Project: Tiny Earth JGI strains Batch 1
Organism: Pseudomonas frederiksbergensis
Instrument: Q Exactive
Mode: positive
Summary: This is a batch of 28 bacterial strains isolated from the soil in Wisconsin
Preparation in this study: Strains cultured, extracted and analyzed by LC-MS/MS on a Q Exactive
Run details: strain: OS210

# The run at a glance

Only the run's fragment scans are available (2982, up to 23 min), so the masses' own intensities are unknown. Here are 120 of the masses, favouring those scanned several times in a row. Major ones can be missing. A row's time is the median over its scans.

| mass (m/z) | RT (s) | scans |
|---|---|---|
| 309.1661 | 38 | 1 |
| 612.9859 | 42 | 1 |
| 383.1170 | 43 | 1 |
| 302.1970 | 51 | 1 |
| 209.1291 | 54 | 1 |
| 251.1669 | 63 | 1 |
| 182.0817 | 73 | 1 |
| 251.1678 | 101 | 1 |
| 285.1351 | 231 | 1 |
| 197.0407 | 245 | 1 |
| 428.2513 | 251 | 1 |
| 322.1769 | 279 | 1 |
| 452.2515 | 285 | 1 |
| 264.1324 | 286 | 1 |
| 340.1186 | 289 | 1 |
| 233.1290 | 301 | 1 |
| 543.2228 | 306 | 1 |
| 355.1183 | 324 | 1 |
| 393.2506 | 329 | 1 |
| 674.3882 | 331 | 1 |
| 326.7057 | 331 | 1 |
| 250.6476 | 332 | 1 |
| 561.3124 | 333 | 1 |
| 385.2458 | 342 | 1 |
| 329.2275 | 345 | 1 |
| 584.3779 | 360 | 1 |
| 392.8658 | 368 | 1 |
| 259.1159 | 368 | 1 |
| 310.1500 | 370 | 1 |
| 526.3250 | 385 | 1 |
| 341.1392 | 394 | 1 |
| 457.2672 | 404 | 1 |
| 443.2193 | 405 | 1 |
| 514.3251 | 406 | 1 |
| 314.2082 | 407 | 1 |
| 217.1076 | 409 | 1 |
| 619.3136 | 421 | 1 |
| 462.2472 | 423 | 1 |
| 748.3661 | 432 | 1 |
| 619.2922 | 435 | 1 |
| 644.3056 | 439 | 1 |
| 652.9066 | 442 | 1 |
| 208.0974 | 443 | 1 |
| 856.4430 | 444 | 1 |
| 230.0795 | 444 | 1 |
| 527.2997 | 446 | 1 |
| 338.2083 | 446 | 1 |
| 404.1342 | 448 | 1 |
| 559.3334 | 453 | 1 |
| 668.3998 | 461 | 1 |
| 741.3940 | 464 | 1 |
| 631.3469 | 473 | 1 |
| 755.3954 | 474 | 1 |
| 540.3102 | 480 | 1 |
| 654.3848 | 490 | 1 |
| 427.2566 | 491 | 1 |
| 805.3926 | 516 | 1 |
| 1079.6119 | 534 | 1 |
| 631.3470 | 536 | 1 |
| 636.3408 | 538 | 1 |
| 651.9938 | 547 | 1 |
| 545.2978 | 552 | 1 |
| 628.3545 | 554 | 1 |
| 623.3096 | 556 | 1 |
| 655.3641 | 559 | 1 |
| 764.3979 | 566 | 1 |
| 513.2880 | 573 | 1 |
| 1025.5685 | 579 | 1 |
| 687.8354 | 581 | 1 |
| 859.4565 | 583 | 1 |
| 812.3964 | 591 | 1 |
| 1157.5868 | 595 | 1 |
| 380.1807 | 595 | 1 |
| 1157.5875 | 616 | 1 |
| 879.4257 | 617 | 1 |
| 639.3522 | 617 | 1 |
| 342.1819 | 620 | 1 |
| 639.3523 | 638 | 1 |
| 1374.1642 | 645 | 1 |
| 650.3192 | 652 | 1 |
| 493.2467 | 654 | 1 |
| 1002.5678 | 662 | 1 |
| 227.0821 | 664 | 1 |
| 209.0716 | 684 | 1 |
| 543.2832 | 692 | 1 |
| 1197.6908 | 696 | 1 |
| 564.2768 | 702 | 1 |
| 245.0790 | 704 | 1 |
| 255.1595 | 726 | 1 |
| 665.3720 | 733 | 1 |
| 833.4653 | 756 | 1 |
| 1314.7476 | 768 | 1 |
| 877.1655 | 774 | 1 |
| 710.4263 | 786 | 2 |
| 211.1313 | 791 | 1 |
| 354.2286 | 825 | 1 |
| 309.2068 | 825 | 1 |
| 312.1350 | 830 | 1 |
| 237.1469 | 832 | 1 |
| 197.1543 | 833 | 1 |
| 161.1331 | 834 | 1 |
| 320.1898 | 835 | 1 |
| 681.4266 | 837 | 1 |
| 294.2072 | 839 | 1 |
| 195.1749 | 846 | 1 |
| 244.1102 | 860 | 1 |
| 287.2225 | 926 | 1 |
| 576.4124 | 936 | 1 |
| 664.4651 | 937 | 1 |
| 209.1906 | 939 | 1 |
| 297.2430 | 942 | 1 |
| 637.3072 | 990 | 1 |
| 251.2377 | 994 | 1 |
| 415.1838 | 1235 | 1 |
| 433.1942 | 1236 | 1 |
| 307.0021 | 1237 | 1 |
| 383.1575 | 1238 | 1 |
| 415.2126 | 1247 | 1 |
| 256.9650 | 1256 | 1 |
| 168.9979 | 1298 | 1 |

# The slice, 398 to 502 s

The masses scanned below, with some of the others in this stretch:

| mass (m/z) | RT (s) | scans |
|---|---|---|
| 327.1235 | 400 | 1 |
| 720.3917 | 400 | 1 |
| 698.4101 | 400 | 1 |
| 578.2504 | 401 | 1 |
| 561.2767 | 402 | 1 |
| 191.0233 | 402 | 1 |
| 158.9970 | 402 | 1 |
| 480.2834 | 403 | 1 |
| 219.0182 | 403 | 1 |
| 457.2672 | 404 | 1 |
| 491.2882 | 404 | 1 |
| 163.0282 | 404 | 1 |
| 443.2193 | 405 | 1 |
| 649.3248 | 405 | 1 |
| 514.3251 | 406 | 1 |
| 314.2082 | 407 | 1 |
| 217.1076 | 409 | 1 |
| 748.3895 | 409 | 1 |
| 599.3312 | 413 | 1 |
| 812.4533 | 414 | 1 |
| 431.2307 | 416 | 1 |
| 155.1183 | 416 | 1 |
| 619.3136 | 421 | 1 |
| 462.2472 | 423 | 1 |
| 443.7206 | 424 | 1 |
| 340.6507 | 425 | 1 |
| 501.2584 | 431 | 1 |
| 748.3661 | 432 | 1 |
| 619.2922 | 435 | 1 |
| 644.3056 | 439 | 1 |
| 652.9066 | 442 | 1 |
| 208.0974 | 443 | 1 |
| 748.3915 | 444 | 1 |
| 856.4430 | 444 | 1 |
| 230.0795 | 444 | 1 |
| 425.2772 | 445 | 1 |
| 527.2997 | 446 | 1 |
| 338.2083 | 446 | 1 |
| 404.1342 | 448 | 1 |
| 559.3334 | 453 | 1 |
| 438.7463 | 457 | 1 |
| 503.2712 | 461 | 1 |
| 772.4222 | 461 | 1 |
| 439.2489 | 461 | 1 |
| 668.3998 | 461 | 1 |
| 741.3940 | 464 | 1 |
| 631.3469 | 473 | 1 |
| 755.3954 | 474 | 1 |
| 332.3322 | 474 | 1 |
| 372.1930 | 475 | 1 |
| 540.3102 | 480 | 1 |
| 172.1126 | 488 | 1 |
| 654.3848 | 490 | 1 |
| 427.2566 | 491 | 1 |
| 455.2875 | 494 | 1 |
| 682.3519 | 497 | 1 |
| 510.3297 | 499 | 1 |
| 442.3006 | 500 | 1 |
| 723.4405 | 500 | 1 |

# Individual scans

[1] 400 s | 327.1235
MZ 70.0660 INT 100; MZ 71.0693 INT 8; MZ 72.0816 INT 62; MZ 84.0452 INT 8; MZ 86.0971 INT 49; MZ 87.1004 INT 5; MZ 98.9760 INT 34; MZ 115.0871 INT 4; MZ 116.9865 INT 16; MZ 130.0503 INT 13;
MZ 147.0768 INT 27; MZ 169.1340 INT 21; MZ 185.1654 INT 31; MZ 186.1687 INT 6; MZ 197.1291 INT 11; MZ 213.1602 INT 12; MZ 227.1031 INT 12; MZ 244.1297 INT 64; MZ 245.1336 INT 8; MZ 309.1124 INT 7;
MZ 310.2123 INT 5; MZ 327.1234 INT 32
Small ions: 169.1340 C9H17N2O+, 147.0768 C5H11N2O3+, 130.0503 C5H8NO3+, 86.0971 C5H12N+, 84.0452 C4H6NO+.

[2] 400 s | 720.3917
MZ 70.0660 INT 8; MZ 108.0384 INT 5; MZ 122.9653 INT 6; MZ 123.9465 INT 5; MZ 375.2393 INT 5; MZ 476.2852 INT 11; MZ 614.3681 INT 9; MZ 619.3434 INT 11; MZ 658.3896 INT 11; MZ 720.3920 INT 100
Ion C32H55N7NaO10+, likely [M+Na]+ of C32H55N7O10; structure open. Another ion of the same compound would help confirm this. Estimated probability 0.78.
Peak formulas, by exact mass: m/z 720.3920 C32H55N7NaO10+ (precursor); m/z 619.3434 C28H48N6NaO8+ (C4H7NO2 lost); m/z 70.0660 C4H8N+

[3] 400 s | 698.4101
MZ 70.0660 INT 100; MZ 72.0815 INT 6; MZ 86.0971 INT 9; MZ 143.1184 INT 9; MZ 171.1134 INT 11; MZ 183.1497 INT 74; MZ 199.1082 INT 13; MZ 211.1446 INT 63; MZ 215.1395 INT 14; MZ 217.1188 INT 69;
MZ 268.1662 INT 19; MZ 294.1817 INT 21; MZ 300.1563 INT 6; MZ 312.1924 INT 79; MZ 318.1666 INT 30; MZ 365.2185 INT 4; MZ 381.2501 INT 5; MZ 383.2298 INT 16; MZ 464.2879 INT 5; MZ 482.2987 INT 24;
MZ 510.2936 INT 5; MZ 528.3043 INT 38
Elutes with scan 2, and the two masses fit one molecule, C32H55N7O10, as [M+Na]+ there and [M+H]+ here. So this ion is probably C32H56N7O10+.
Peak formulas, by exact mass: m/z 528.3043 C24H42N5O8+ (C8H14N2O2 lost); m/z 510.2936 C24H40N5O7+ (C8H16N2O3 lost); m/z 365.2185 C17H33O8+; m/z 318.1666 C13H24N3O6+; m/z 312.1924 C15H26N3O4+; m/z 300.1563 C13H22N3O5+; m/z 294.1817 C15H24N3O3+; m/z 268.1662 C13H22N3O3+; m/z 217.1188 C9H17N2O4+; m/z 215.1395 C10H19N2O3+; m/z 211.1446 C11H19N2O2+; m/z 199.1082 C9H15N2O3+; m/z 183.1497 C10H19N2O+; m/z 171.1134 C8H15N2O2+; m/z 143.1184 C7H15N2O+; m/z 86.0971 C5H12N+; m/z 72.0815 C4H10N+; m/z 70.0660 C4H8N+

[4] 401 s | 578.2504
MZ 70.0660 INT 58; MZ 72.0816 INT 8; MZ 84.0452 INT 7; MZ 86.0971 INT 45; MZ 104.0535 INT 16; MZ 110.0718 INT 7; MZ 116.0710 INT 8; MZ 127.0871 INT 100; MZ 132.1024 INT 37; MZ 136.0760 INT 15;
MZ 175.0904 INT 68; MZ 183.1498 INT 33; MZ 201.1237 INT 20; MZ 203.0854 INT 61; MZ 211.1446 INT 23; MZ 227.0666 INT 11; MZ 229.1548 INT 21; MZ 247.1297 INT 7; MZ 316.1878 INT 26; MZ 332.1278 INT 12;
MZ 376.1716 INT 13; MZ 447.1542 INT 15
Ion C23H40N5O10S+, likely [M+H]+ of C23H39N5O10S; structure open. Estimated probability 0.92. Likely class: Carboxylic acids and derivatives. This scan alone may not settle the call.
Peak formulas, by exact mass: m/z 332.1278 C13H22N3O5S+; m/z 316.1878 C14H26N3O5+; m/z 247.1297 C10H19N2O5+; m/z 229.1548 C11H21N2O3+; m/z 227.0666 C9H11N2O5+; m/z 211.1446 C11H19N2O2+; m/z 201.1237 C9H17N2O3+; m/z 183.1498 C10H19N2O+; m/z 175.0904 C7H15N2OS+; m/z 136.0760 C8H10NO+; m/z 132.1024 C6H14NO2+; m/z 127.0871 C6H11N2O+; m/z 116.0710 C5H10NO2+; m/z 110.0718 C5H8N3+; m/z 104.0535 C4H10NS+; m/z 86.0971 C5H12N+; m/z 84.0452 C4H6NO+; m/z 72.0816 C4H10N+; m/z 70.0660 C4H8N+

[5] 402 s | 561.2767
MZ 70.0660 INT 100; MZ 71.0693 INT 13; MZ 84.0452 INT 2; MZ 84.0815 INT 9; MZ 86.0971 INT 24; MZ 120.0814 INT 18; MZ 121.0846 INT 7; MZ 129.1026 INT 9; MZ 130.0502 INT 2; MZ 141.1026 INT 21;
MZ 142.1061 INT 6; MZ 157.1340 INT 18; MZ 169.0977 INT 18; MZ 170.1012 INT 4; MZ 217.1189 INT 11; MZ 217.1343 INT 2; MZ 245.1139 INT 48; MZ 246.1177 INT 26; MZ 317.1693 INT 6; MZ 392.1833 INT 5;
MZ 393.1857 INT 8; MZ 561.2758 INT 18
[M+H]+ of C27H37N5O8; a weak lead is CC(N)C(=O)N1CCCC1C(=O)NC(Cc1ccccc1)C(=O)N1CCCC1C(=O)NC(CCC(=O)O)C(=O)O or something close to it. The selected precursor is its M+1 isotope peak. Estimated probability 0.55.

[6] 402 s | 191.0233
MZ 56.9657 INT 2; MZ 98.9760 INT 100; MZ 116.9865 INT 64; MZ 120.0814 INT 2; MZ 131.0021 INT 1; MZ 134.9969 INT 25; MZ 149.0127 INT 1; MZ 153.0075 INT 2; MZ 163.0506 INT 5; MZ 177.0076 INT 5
Reads as calcium adduct ion (CaC5H11O5+). Estimated probability 0.88.

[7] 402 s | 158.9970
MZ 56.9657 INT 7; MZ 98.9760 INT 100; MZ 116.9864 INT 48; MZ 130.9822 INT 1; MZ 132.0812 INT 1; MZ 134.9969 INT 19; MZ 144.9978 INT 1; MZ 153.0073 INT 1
Likely inorganic or metal-containing ion. Estimated probability 0.80.

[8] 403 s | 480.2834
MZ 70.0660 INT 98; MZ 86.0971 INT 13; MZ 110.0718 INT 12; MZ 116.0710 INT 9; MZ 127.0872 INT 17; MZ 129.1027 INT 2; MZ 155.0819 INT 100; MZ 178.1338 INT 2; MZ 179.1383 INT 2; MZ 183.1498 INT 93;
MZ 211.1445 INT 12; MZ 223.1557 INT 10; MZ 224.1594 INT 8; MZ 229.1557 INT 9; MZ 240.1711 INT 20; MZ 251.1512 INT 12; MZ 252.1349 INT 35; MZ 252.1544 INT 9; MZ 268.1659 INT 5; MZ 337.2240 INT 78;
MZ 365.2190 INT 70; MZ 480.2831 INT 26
[M+H]+ of C23H37N5O6; a weak lead is CCC(C)C(NC(=O)C1CCCN1C(=O)CNC(=O)C1CCCN1)C(=O)N1CCCC1C(=O)O or something close to it. Estimated probability 0.56. Likely class: Polypeptides.
Peak formulas, by exact mass: m/z 480.2831 C23H38N5O6+ (precursor); m/z 365.2190 C18H29N4O4+ (C5H9NO2 lost); m/z 337.2240 C17H29N4O3+ (C6H9NO3 lost); m/z 268.1659 C13H22N3O3+; m/z 252.1349 C12H18N3O3+; m/z 251.1512 C12H19N4O2+; m/z 240.1711 C12H22N3O2+; m/z 229.1557 C11H21N2O3+; m/z 211.1445 C11H19N2O2+; m/z 183.1498 C10H19N2O+; m/z 155.0819 C7H11N2O2+; m/z 127.0872 C6H11N2O+; m/z 116.0710 C5H10NO2+; m/z 110.0718 C5H8N3+; m/z 86.0971 C5H12N+; m/z 70.0660 C4H8N+

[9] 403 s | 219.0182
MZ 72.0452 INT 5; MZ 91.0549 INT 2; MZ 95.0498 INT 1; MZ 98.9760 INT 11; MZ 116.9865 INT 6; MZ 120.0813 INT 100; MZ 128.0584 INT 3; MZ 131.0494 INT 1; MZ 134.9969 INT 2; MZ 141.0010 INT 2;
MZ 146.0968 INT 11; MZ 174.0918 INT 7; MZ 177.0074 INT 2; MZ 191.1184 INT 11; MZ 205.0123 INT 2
Not annotated.

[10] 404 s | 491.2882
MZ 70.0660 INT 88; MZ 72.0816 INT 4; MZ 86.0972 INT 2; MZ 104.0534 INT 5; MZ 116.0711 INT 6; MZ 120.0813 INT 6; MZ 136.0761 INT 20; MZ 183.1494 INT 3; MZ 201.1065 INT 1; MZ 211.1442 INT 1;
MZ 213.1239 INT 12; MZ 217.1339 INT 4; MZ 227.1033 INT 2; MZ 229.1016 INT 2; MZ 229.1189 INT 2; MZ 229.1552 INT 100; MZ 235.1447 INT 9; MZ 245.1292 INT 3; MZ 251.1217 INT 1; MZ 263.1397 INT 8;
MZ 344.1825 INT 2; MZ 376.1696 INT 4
Ion C25H39N4O6+, likely [M+H]+ of C25H38N4O6; structure open. Estimated probability 0.88.
Structure candidates for C25H38N4O6 [M+H]+, most likely first: tyrosyl-l-valyl-l-prolyl-l-leucine, CC(C)CC(NC(=O)C1CCCN1C(=O)C(NC(=O)C(N)Cc1ccc(O)cc1)C(C)C)C(=O)O: 0.18; CCC(C)C(NC(=O)C1CCCN1C(=O)C(NC(=O)C(N)Cc1ccc(O)cc1)C(C)C)C(=O)O (in silico): 0.03; other: 0.79
Peak formulas, by exact mass: m/z 263.1397 C14H19N2O3+; m/z 235.1447 C13H19N2O2+; m/z 229.1552 C11H21N2O3+; m/z 213.1239 C10H17N2O3+; m/z 136.0761 C8H10NO+; m/z 120.0813 C8H10N+; m/z 116.0711 C5H10NO2+; m/z 72.0816 C4H10N+; m/z 70.0660 C4H8N+

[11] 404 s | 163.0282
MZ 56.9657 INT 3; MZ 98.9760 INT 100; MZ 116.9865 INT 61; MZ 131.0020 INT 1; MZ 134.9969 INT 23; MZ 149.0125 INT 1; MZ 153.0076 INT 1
Likely inorganic or metal-containing ion. Estimated probability 0.80.

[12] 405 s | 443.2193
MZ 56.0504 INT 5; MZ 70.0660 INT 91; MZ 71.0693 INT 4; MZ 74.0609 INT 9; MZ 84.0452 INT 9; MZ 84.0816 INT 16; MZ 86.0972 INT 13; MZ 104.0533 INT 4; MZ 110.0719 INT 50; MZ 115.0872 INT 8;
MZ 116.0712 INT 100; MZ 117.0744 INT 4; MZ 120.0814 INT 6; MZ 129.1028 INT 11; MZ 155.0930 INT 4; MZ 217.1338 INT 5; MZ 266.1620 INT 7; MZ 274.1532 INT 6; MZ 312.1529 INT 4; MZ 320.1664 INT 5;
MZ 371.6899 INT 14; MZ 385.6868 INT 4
Small ions: 129.1028 C6H13N2O+, 120.0814 C8H10N+, 116.0712 C5H10NO2+, 115.0872 C5H11N2O+, 110.0719 C5H8N3+, 86.0972 C5H12N+.

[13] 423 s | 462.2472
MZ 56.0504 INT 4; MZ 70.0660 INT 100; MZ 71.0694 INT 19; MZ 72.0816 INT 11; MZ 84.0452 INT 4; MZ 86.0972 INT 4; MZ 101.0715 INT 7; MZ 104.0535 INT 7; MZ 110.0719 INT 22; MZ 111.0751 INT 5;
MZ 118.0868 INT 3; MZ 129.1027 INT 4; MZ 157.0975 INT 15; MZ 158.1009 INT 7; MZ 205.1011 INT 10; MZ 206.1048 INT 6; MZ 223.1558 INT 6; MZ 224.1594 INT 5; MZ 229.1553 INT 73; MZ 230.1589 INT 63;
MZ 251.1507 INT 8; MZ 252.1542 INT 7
Best ion formula, uncertain: C20H37N4O6S+. The selected precursor is its M+1 isotope peak. Estimated probability 0.73.

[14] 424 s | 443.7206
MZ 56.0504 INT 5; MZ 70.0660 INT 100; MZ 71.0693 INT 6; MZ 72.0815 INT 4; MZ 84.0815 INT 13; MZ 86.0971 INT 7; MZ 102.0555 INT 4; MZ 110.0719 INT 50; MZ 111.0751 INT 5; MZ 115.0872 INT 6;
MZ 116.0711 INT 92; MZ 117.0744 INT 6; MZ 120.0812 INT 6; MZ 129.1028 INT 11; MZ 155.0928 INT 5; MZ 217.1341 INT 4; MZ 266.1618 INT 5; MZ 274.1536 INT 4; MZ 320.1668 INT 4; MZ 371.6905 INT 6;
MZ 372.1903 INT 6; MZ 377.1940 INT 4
Small ions: 129.1028 C6H13N2O+, 120.0812 C8H10N+, 116.0711 C5H10NO2+, 115.0872 C5H11N2O+, 110.0719 C5H8N3+, 86.0971 C5H12N+, 84.0815 C5H10N+.

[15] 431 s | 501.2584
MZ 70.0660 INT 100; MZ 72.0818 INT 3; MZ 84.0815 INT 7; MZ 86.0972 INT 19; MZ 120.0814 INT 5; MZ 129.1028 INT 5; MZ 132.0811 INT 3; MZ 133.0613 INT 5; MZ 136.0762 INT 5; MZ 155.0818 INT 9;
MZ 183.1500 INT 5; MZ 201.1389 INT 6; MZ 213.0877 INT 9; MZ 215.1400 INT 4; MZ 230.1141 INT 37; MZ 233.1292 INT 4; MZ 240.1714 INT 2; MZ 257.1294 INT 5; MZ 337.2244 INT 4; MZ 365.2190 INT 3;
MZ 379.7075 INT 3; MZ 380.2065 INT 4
Small ions: 155.0818 C7H11N2O2+, 120.0814 C8H10N+, 86.0972 C5H12N+, 84.0815 C5H10N+.

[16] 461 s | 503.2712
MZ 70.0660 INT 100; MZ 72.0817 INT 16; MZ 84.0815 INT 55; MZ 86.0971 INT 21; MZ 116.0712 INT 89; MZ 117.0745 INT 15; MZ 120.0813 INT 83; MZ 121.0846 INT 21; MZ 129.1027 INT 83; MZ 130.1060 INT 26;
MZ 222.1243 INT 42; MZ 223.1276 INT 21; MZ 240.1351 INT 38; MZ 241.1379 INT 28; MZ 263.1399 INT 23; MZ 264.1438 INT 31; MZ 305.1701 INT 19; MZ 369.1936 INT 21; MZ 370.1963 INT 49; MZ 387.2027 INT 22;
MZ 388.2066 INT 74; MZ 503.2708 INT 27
Small ions: 129.1027 C6H13N2O+, 120.0813 C8H10N+, 116.0712 C5H10NO2+, 86.0971 C5H12N+, 84.0815 C5H10N+.

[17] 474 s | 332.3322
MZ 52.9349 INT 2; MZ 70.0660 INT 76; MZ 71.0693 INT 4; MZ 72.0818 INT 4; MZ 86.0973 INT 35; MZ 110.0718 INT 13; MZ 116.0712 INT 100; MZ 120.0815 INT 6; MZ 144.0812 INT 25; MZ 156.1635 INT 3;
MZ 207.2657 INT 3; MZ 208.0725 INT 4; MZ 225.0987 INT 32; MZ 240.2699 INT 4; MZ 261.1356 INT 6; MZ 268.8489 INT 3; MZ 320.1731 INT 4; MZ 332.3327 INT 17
Best ion formula, uncertain: C23H42N+. This spectrum alone may not be enough to confirm it.

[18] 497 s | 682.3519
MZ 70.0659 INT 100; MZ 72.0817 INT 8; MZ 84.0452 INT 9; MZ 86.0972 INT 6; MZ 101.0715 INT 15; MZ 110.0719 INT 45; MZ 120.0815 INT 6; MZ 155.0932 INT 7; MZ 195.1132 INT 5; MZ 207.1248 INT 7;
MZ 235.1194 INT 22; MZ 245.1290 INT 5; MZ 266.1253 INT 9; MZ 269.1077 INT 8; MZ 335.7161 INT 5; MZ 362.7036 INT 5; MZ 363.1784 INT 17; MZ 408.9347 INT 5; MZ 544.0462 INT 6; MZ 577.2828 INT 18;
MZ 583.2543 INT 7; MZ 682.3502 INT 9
Small ions: 155.0932 C6H11N4O+, 120.0815 C8H10N+, 110.0719 C5H8N3+, 101.0715 C4H9N2O+, 86.0972 C5H12N+.

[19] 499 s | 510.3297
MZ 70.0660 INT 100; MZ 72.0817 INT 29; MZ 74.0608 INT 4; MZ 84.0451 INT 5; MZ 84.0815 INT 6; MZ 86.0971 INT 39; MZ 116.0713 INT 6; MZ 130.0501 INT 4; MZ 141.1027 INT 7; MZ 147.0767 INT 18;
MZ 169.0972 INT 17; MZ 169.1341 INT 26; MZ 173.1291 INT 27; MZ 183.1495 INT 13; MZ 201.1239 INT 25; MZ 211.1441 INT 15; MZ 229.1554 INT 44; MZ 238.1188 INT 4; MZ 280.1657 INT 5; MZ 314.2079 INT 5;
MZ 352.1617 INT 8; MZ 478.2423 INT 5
Small ions: 173.1291 C8H17N2O2+, 169.1341 C9H17N2O+, 147.0767 C5H11N2O3+, 141.1027 C7H13N2O+, 116.0713 C5H10NO2+, 86.0971 C5H12N+, 84.0815 C5H10N+, 84.0451 C4H6NO+.

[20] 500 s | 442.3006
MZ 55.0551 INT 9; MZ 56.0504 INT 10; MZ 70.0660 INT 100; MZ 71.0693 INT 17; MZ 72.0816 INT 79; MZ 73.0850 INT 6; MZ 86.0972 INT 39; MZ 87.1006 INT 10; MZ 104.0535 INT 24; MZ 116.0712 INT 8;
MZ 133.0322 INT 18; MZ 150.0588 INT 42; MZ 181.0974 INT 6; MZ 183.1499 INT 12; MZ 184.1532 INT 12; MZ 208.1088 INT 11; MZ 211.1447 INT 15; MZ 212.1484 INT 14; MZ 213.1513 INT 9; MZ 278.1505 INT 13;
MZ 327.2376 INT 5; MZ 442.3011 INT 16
Small ions: 116.0712 C5H10NO2+, 86.0972 C5H12N+.

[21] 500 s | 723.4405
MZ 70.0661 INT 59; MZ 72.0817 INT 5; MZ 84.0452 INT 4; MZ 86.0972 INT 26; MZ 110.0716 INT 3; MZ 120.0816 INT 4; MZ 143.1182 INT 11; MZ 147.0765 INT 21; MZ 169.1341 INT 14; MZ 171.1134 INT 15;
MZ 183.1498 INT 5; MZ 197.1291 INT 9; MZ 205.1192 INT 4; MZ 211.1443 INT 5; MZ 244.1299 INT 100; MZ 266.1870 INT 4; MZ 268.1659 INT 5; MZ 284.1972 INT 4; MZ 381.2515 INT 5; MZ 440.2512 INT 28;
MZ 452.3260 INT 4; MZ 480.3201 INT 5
Small ions: 171.1134 C8H15N2O2+, 169.1341 C9H17N2O+, 147.0765 C5H11N2O3+, 143.1182 C7H15N2O+.

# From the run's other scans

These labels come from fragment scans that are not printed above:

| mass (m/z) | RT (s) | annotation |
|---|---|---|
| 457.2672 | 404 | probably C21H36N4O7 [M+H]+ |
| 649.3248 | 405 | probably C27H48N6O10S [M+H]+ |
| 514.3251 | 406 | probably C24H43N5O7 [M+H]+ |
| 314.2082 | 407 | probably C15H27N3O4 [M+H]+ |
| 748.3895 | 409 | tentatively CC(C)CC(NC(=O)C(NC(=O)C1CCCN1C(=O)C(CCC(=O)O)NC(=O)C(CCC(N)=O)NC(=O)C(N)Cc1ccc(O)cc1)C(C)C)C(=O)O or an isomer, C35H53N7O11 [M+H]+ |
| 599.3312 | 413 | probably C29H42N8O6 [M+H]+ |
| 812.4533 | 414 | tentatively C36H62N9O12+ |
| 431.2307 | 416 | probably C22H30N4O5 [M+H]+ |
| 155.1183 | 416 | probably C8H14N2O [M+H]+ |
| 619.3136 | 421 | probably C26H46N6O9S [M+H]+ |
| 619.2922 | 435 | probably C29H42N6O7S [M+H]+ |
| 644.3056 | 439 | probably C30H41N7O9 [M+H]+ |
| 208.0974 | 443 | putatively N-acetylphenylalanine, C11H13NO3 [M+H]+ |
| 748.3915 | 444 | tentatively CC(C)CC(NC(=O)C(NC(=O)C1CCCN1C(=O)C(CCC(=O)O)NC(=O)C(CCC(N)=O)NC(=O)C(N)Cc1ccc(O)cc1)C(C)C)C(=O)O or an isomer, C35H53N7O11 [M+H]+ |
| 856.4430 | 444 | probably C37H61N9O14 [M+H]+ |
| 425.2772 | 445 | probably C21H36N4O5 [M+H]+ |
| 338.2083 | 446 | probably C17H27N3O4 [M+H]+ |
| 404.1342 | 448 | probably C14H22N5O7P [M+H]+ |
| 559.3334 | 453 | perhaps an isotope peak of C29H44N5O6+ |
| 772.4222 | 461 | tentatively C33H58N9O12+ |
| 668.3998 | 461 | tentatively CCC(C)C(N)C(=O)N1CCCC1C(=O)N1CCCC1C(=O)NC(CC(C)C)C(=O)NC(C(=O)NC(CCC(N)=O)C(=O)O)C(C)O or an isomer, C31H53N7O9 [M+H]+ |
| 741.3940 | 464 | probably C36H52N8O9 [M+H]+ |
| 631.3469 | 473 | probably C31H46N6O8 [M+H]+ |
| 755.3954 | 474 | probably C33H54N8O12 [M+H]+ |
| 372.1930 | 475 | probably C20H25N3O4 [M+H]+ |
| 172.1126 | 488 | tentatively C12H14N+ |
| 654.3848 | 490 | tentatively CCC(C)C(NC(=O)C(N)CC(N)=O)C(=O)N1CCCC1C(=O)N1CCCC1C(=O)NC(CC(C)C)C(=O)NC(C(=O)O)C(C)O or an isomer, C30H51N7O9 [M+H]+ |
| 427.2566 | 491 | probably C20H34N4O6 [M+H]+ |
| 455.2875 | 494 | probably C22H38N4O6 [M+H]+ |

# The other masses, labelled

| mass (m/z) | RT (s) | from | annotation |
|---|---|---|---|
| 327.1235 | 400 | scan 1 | unlabelled |
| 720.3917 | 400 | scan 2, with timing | probably [M+Na]+ of the molecule that gives 698.4101 (C32H55N7O10) |
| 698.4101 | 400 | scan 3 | probably C32H55N7O10 [M+H]+ |
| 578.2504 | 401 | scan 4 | probably C23H39N5O10S [M+H]+ |
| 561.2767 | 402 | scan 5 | perhaps an isotope peak of C27H38N5O8+ |
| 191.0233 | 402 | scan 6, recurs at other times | probably a calcium adduct ion (perhaps background, or a peak's tail) |
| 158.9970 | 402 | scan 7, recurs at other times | probably an inorganic or metal-containing ion (perhaps background, or a peak's tail) |
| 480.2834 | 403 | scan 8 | tentatively CCC(C)C(NC(=O)C1CCCN1C(=O)CNC(=O)C1CCCN1)C(=O)N1CCCC1C(=O)O or an isomer, C23H37N5O6 [M+H]+ |
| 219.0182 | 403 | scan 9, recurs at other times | unlabelled (perhaps background, or a peak's tail) |
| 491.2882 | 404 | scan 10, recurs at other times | probably C25H38N4O6 [M+H]+ (perhaps background, or a peak's tail) |
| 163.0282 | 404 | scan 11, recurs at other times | probably an inorganic or metal-containing ion (perhaps background, or a peak's tail) |
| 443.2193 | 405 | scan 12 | unlabelled |
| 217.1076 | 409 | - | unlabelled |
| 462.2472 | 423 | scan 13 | perhaps an isotope peak of C20H37N4O6S+ |
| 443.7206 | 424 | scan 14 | unlabelled |
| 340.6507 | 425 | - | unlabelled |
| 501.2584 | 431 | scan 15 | unlabelled |
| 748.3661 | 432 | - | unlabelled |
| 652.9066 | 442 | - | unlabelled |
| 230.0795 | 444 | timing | probably [M+Na]+ of the molecule that gives 208.0974 (putatively N-acetylphenylalanine) |
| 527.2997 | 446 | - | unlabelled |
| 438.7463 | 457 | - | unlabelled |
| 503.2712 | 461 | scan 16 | unlabelled |
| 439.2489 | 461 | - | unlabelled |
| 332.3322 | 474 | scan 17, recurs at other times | tentatively C23H42N+ (perhaps background, or a peak's tail) |
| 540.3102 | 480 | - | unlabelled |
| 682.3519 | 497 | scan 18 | unlabelled |
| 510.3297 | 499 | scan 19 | unlabelled |
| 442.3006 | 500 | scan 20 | unlabelled |
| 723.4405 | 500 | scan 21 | unlabelled |

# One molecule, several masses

- At 400 s, 2 masses probably come from one molecule, C32H55N7O10: 698.4101 [M+H]+ and 720.3917 [M+Na]+.
- At 443 s, 2 masses probably come from one molecule, putatively N-acetylphenylalanine (C11H13NO3): 208.0974 [M+H]+ and 230.0795 [M+Na]+.